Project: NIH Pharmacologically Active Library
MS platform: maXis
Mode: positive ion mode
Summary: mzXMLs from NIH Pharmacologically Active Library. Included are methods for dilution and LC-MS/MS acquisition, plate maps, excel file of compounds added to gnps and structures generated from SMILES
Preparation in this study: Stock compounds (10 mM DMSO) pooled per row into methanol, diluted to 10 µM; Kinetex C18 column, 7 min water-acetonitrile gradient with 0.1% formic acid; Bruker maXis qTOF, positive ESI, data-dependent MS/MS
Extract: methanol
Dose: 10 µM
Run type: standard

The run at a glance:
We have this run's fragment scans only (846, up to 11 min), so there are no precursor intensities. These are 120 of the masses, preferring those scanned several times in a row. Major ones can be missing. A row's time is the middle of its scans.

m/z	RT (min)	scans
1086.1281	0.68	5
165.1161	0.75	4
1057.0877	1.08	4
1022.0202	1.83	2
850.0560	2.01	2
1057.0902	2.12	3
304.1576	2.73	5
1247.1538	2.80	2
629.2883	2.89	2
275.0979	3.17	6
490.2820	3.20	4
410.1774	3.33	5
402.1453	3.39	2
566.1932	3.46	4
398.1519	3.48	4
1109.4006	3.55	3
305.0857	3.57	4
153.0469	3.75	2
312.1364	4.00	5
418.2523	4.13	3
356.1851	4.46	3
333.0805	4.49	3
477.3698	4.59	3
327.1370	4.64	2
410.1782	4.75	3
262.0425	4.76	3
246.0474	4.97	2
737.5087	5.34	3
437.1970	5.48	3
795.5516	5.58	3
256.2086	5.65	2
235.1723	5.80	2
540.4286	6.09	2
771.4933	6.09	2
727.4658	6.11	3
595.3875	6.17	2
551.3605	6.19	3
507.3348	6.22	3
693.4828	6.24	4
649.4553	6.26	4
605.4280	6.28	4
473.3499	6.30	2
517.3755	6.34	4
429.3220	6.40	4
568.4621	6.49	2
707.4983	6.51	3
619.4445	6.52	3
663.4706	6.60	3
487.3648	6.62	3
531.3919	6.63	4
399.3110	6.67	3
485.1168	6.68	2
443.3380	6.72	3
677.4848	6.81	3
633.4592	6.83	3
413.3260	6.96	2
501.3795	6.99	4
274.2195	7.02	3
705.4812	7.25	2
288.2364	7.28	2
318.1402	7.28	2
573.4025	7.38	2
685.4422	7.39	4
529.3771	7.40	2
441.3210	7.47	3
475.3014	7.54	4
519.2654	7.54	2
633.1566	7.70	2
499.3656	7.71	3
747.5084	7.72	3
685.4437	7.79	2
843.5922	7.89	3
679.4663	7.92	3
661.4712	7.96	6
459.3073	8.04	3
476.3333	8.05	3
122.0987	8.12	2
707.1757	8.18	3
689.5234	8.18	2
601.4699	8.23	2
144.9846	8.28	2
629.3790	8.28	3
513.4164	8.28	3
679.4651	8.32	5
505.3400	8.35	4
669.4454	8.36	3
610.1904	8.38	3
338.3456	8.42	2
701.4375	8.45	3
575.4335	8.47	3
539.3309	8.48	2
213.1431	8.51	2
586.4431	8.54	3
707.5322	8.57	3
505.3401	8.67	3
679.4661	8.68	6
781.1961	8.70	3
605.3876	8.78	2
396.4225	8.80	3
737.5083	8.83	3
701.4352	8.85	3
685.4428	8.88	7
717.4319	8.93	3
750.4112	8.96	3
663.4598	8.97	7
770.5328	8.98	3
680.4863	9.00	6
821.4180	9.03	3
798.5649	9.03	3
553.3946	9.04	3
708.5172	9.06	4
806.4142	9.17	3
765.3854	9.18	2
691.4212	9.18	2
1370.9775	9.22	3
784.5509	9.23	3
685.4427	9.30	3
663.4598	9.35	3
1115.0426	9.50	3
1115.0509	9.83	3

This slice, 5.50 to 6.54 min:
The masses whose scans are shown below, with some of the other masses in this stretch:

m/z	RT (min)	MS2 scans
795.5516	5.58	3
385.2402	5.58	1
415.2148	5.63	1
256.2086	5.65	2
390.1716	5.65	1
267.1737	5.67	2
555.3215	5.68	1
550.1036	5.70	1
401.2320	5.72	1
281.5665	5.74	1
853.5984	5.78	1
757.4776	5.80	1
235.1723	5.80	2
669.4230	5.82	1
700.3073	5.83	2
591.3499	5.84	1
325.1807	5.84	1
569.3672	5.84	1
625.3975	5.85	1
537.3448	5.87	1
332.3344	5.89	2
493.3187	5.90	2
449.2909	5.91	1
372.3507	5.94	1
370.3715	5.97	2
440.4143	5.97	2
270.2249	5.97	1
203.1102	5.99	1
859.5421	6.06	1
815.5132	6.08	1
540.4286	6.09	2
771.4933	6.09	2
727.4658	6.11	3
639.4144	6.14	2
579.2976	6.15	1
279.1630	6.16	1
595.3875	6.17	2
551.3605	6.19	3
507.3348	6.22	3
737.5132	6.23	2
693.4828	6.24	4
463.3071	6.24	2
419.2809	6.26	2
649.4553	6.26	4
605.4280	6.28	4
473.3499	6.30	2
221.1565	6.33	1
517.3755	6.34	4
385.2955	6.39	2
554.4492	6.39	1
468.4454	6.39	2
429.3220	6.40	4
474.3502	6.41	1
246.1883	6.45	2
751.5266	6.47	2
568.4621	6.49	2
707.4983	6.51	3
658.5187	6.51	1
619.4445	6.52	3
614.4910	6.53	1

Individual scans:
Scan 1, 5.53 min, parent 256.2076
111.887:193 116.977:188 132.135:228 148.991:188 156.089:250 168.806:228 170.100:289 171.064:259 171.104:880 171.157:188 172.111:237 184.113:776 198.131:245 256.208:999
Best ion formula, uncertain: C18H26N+. A better scan would help confirm this. Much of the strong signal is not assigned to this ion.

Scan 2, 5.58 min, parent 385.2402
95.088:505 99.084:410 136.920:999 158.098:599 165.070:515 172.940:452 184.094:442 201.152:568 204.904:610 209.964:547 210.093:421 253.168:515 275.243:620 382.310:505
Best ion formula, uncertain: C24H33O4+. A better scan would help confirm this. Much of the strong signal is not assigned to this ion.

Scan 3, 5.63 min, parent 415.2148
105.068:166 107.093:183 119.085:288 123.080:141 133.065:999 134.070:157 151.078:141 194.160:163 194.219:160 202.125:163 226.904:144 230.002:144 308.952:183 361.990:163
Best ion formula, uncertain: C24H31O6+. A better scan would help confirm this. Much of the strong signal is not assigned to this ion.

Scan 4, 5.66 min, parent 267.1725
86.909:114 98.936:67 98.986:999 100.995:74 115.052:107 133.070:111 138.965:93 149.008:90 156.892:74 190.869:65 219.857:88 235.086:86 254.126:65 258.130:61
Ion formula C12H28O4P+; adduct and structure open. A better scan would help confirm this. Much of the strong signal is not assigned to this ion.

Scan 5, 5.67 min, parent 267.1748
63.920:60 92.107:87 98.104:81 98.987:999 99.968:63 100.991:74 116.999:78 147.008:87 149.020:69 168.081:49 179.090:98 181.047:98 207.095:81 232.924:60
Best ion formula, uncertain: C12H28O4P+. A better scan would help confirm this. Much of the strong signal is not assigned to this ion.

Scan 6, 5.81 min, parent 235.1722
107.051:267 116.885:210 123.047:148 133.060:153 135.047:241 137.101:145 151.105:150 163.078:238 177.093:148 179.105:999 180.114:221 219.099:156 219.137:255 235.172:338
Best ion formula, uncertain: C15H23O2+. A better scan would help confirm this. Much of the strong signal is not assigned to this ion.

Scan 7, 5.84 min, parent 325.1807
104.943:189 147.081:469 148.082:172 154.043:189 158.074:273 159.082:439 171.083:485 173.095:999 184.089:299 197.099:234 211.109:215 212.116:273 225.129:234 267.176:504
Best ion formula, uncertain: C21H25O3+. Much of the strong signal is not assigned to this ion.

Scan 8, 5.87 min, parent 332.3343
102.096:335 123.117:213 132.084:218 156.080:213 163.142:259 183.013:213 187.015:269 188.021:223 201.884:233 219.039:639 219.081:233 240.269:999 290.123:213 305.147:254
[M]+ of C23H42N; a weak lead is Benzyl-dimethyl-tetradecylammonium, CCCCCCCCCCCCCC[N+](C)(C)Cc1ccccc1 or something close to it. Much of the strong signal is not assigned to this ion.

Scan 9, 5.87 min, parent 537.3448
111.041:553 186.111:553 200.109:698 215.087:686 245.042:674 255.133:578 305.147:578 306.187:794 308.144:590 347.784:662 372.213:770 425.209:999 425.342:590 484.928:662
Best ion formula, uncertain: C28H50NaO8+. A better scan would help confirm this.

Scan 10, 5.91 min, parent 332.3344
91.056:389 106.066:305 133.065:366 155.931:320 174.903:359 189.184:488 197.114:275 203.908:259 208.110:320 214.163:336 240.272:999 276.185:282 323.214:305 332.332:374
Best ion formula, uncertain: C23H42N+. A better scan would help confirm this. Much of the strong signal is not assigned to this ion.

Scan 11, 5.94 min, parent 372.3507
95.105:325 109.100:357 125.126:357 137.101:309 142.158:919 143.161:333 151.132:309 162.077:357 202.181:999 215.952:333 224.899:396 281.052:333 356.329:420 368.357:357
Best ion formula, uncertain: C22H46NO3+. A better scan would help confirm this. Much of the strong signal is not assigned to this ion.

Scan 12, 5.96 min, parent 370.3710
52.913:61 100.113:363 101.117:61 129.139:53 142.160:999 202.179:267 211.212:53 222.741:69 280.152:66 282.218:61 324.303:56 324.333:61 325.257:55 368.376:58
Best ion formula, uncertain: C23H48NO2+. A better scan would help confirm this.
Peak formulas, by exact mass:
100.113 = C6H14N+
142.160 = C9H20N+
202.179 = C11H24NO2+ (loss of C12H24)

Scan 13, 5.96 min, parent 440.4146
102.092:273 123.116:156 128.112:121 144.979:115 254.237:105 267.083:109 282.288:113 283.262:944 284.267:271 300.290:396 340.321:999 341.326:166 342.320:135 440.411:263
C27H54NO3+; most likely C27H53NO3 as [M+H]+. No structure assigned. A better scan would help confirm this.
Ranked candidates for C27H53NO3 [M+H]+:
CCCCCCCCCCCCCCCC(=O)OCCN1C(C)(C)CC(O)CC1(C)C (in silico), p=0.15
not listed, p=0.85
Peak formulas, by exact mass:
102.092 = C5H12NO+
123.116 = C9H15+
283.262 = C18H35O2+ (loss of C9H19NO)
300.290 = C18H38NO2+ (loss of C9H16O)
340.321 = C21H42NO2+ (loss of C6H12O)
440.411 = C27H54NO3+ precursor

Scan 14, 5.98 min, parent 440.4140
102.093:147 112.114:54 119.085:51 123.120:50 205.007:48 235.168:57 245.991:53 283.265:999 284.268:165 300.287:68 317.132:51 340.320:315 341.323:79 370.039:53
C27H54NO3+; most likely C27H53NO3 as [M+H]+. No structure assigned. A better scan would help confirm this.
Ranked candidates for C27H53NO3 [M+H]+:
CCCCCCCCCCCCCCCC(=O)OCCN1C(C)(C)CC(O)CC1(C)C (in silico), p=0.16
not listed, p=0.84
Peak formulas, by exact mass:
119.085 = C9H11+
235.168 = C15H23O2+
283.265 = C18H35O2+ (loss of C9H19NO)
300.287 = C18H38NO2+ (loss of C9H16O)
340.320 = C21H42NO2+ (loss of C6H12O)

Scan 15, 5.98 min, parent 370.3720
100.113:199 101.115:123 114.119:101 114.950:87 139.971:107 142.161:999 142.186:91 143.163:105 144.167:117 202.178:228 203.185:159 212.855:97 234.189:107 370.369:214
Best ion formula, uncertain: C23H48NO2+. A better scan would help confirm this. Much of the strong signal is not assigned to this ion.

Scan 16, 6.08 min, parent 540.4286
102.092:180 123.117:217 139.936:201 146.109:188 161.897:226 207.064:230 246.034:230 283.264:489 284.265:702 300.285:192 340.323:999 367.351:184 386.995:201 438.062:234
Best ion formula, uncertain: C31H58NO6+. A better scan would help confirm this. Much of the strong signal is not assigned to this ion.

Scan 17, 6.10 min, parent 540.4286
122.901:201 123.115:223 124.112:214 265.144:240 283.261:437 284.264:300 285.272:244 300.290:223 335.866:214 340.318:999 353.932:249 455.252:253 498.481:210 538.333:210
Best ion formula, uncertain: C31H58NO6+. A better scan would help confirm this. Much of the strong signal is not assigned to this ion.

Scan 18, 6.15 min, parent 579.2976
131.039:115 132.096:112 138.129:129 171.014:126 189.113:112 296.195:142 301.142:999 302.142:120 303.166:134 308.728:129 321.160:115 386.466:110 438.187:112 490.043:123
Best ion formula, uncertain: C32H44NaO8+. A better scan would help confirm this.

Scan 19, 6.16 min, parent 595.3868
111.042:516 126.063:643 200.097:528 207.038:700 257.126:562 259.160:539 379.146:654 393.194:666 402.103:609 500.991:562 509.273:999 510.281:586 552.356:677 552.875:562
Best ion formula, uncertain: C33H55O9+. A better scan would help confirm this.

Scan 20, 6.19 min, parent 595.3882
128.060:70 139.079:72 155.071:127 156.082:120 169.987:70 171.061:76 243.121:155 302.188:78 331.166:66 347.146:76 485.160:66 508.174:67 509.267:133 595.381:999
Best ion formula, uncertain: C33H55O9+. A better scan would help confirm this.

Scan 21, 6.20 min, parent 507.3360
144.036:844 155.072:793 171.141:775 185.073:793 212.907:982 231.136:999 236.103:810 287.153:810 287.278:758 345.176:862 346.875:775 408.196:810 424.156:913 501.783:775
Best ion formula, uncertain: C29H47O7+. A better scan would help confirm this.

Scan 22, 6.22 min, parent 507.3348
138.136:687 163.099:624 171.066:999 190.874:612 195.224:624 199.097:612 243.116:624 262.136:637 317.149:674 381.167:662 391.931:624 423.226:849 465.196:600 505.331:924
Best ion formula, uncertain: C29H47O7+. A better scan would help confirm this.

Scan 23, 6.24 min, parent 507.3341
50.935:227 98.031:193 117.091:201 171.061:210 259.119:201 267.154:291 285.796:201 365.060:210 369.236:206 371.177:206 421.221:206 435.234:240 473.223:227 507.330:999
Best ion formula, uncertain: C29H47O7+. A better scan would help confirm this. Much of the strong signal is not assigned to this ion.

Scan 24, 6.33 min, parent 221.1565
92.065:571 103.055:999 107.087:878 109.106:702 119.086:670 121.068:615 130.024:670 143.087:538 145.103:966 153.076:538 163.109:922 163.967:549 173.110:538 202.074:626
Best ion formula, uncertain: C14H21O2+. A better scan would help confirm this. Much of the strong signal is not assigned to this ion.

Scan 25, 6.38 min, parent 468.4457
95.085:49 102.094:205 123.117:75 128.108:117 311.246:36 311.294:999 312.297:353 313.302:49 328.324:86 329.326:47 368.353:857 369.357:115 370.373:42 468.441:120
[M+H]+ of C29H57NO3; a weak lead is CCCCCCCCCCCCCCCCCC(=O)OCCN1C(C)(C)CC(O)CC1(C)C or something close to it.
Peak formulas, by exact mass:
95.085 = C7H11+
123.117 = C9H15+
128.108 = C7H14NO+
311.294 = C20H39O2+ (loss of C9H19NO)
328.324 = C20H42NO2+ (loss of C9H16O)
368.353 = C23H46NO2+ (loss of C6H12O)
468.441 = C29H58NO3+ precursor

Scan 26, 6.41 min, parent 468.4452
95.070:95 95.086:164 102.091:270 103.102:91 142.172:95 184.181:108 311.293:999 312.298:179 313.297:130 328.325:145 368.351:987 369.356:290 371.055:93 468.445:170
[M+H]+ of C29H57NO3; a weak lead is CCCCCCCCCCCCCCCCCC(=O)OCCN1C(C)(C)CC(O)CC1(C)C or something close to it. A better scan would help confirm this.
Peak formulas, by exact mass:
95.086 = C7H11+
102.091 = C5H12NO+
311.293 = C20H39O2+ (loss of C9H19NO)
368.351 = C23H46NO2+ (loss of C6H12O)

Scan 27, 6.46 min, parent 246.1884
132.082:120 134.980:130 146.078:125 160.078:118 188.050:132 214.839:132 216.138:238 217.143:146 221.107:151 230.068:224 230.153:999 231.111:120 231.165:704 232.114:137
Best ion formula, uncertain: C16H24NO+. A better scan would help confirm this. Much of the strong signal is not assigned to this ion.

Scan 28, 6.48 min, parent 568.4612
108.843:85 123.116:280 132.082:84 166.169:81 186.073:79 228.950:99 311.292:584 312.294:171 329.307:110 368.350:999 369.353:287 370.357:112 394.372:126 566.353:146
C33H62NO6+; most likely C33H61NO6 as [M+H]+. No structure assigned. A better scan would help confirm this.
Ranked candidates for C33H61NO6 [M+H]+:
CCCCCCCCCCCCCCCCCC(=O)OCCN1C(C)(C)CC(OC(=O)CCC(=O)O)CC1(C)C (in silico), p=0.16
not listed, p=0.84
Peak formulas, by exact mass:
123.116 = C9H15+
132.082 = C9H10N+
186.073 = C8H12NO4+
311.292 = C20H39O2+
368.350 = C23H46NO2+

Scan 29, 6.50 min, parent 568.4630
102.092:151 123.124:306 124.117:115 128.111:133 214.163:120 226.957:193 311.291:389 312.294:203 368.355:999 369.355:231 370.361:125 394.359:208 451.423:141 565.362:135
Best ion formula, uncertain: C33H62NO6+. A better scan would help confirm this.

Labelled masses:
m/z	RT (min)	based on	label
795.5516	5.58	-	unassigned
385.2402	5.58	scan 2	tentatively C24H33O4+ (the spectrum may be mixed)
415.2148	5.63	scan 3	tentatively C24H31O6+ (the spectrum may be mixed)
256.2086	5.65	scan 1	tentatively C18H26N+ (the spectrum may be mixed)
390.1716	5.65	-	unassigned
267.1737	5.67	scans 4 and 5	probably C12H28O4P+ (the spectrum may be mixed)
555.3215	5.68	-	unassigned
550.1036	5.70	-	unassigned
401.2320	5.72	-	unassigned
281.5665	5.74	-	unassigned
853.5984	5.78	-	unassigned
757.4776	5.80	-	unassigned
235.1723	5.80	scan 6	tentatively C15H23O2+ (the spectrum may be mixed)
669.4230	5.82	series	likely a PEG-type polymer or detergent, one of a series with steps of C2H4O
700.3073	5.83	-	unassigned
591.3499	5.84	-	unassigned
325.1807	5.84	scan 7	tentatively C21H25O3+ (the spectrum may be mixed)
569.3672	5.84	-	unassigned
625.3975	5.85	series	likely a PEG-type polymer or detergent, one of a series with steps of C2H4O
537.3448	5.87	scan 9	tentatively C28H50NaO8+, in a PEG-type series, so probably a contaminant
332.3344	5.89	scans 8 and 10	tentatively Benzyl-dimethyl-tetradecylammonium or an isomer, C23H42N [M]+ (the spectrum may be mixed), usually a lab contaminant
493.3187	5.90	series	likely a PEG-type polymer or detergent, one of a series with steps of C2H4O
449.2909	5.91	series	likely a PEG-type polymer or detergent, one of a series with steps of C2H4O
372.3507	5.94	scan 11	tentatively C22H46NO3+ (the spectrum may be mixed)
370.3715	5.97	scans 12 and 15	tentatively C23H48NO2+
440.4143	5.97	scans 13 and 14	probably C27H53NO3 [M+H]+
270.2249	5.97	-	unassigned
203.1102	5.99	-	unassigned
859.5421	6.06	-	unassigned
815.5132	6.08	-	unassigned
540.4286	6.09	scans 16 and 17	tentatively C31H58NO6+ (the spectrum may be mixed)
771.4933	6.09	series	likely a PEG-type polymer or detergent, one of a series with steps of C2H4O
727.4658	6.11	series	likely a PEG-type polymer or detergent, one of a series with steps of C2H4O
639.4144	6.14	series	likely a PEG-type polymer or detergent, one of a series with steps of C2H4O
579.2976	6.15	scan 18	tentatively C32H44NaO8+
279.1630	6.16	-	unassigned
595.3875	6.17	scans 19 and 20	tentatively C33H55O9+, in a PEG-type series, so probably a contaminant
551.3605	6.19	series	likely a PEG-type polymer or detergent, one of a series with steps of C2H4O
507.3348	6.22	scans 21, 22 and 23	tentatively C29H47O7+, in a PEG-type series, so probably a contaminant
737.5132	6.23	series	likely a PEG-type polymer or detergent, one of a series with steps of C2H4O
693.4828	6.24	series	likely a PEG-type polymer or detergent, one of a series with steps of C2H4O
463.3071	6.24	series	likely a PEG-type polymer or detergent, one of a series with steps of C2H4O
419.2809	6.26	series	likely a PEG-type polymer or detergent, one of a series with steps of C2H4O
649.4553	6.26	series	likely a PEG-type polymer or detergent, one of a series with steps of C2H4O
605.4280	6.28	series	likely a PEG-type polymer or detergent, one of a series with steps of C2H4O
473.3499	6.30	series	likely a PEG-type polymer or detergent, one of a series with steps of C2H4O
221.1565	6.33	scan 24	tentatively C14H21O2+ (the spectrum may be mixed)
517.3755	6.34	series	likely a PEG-type polymer or detergent, one of a series with steps of C2H4O
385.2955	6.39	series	likely a PEG-type polymer or detergent, one of a series with steps of C2H4O
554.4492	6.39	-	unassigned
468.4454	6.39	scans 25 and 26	tentatively CCCCCCCCCCCCCCCCCC(=O)OCCN1C(C)(C)CC(O)CC1(C)C or an isomer, C29H57NO3 [M+H]+, usually a lab contaminant
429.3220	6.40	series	likely a PEG-type polymer or detergent, one of a series with steps of C2H4O
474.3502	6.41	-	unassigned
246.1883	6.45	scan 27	tentatively C16H24NO+ (the spectrum may be mixed)
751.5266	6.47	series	likely a PEG-type polymer or detergent, one of a series with steps of C2H4O
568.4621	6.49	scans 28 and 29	probably C33H61NO6 [M+H]+
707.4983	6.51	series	likely a PEG-type polymer or detergent, one of a series with steps of C2H4O
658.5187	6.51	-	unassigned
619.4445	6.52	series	likely a PEG-type polymer or detergent, one of a series with steps of C2H4O
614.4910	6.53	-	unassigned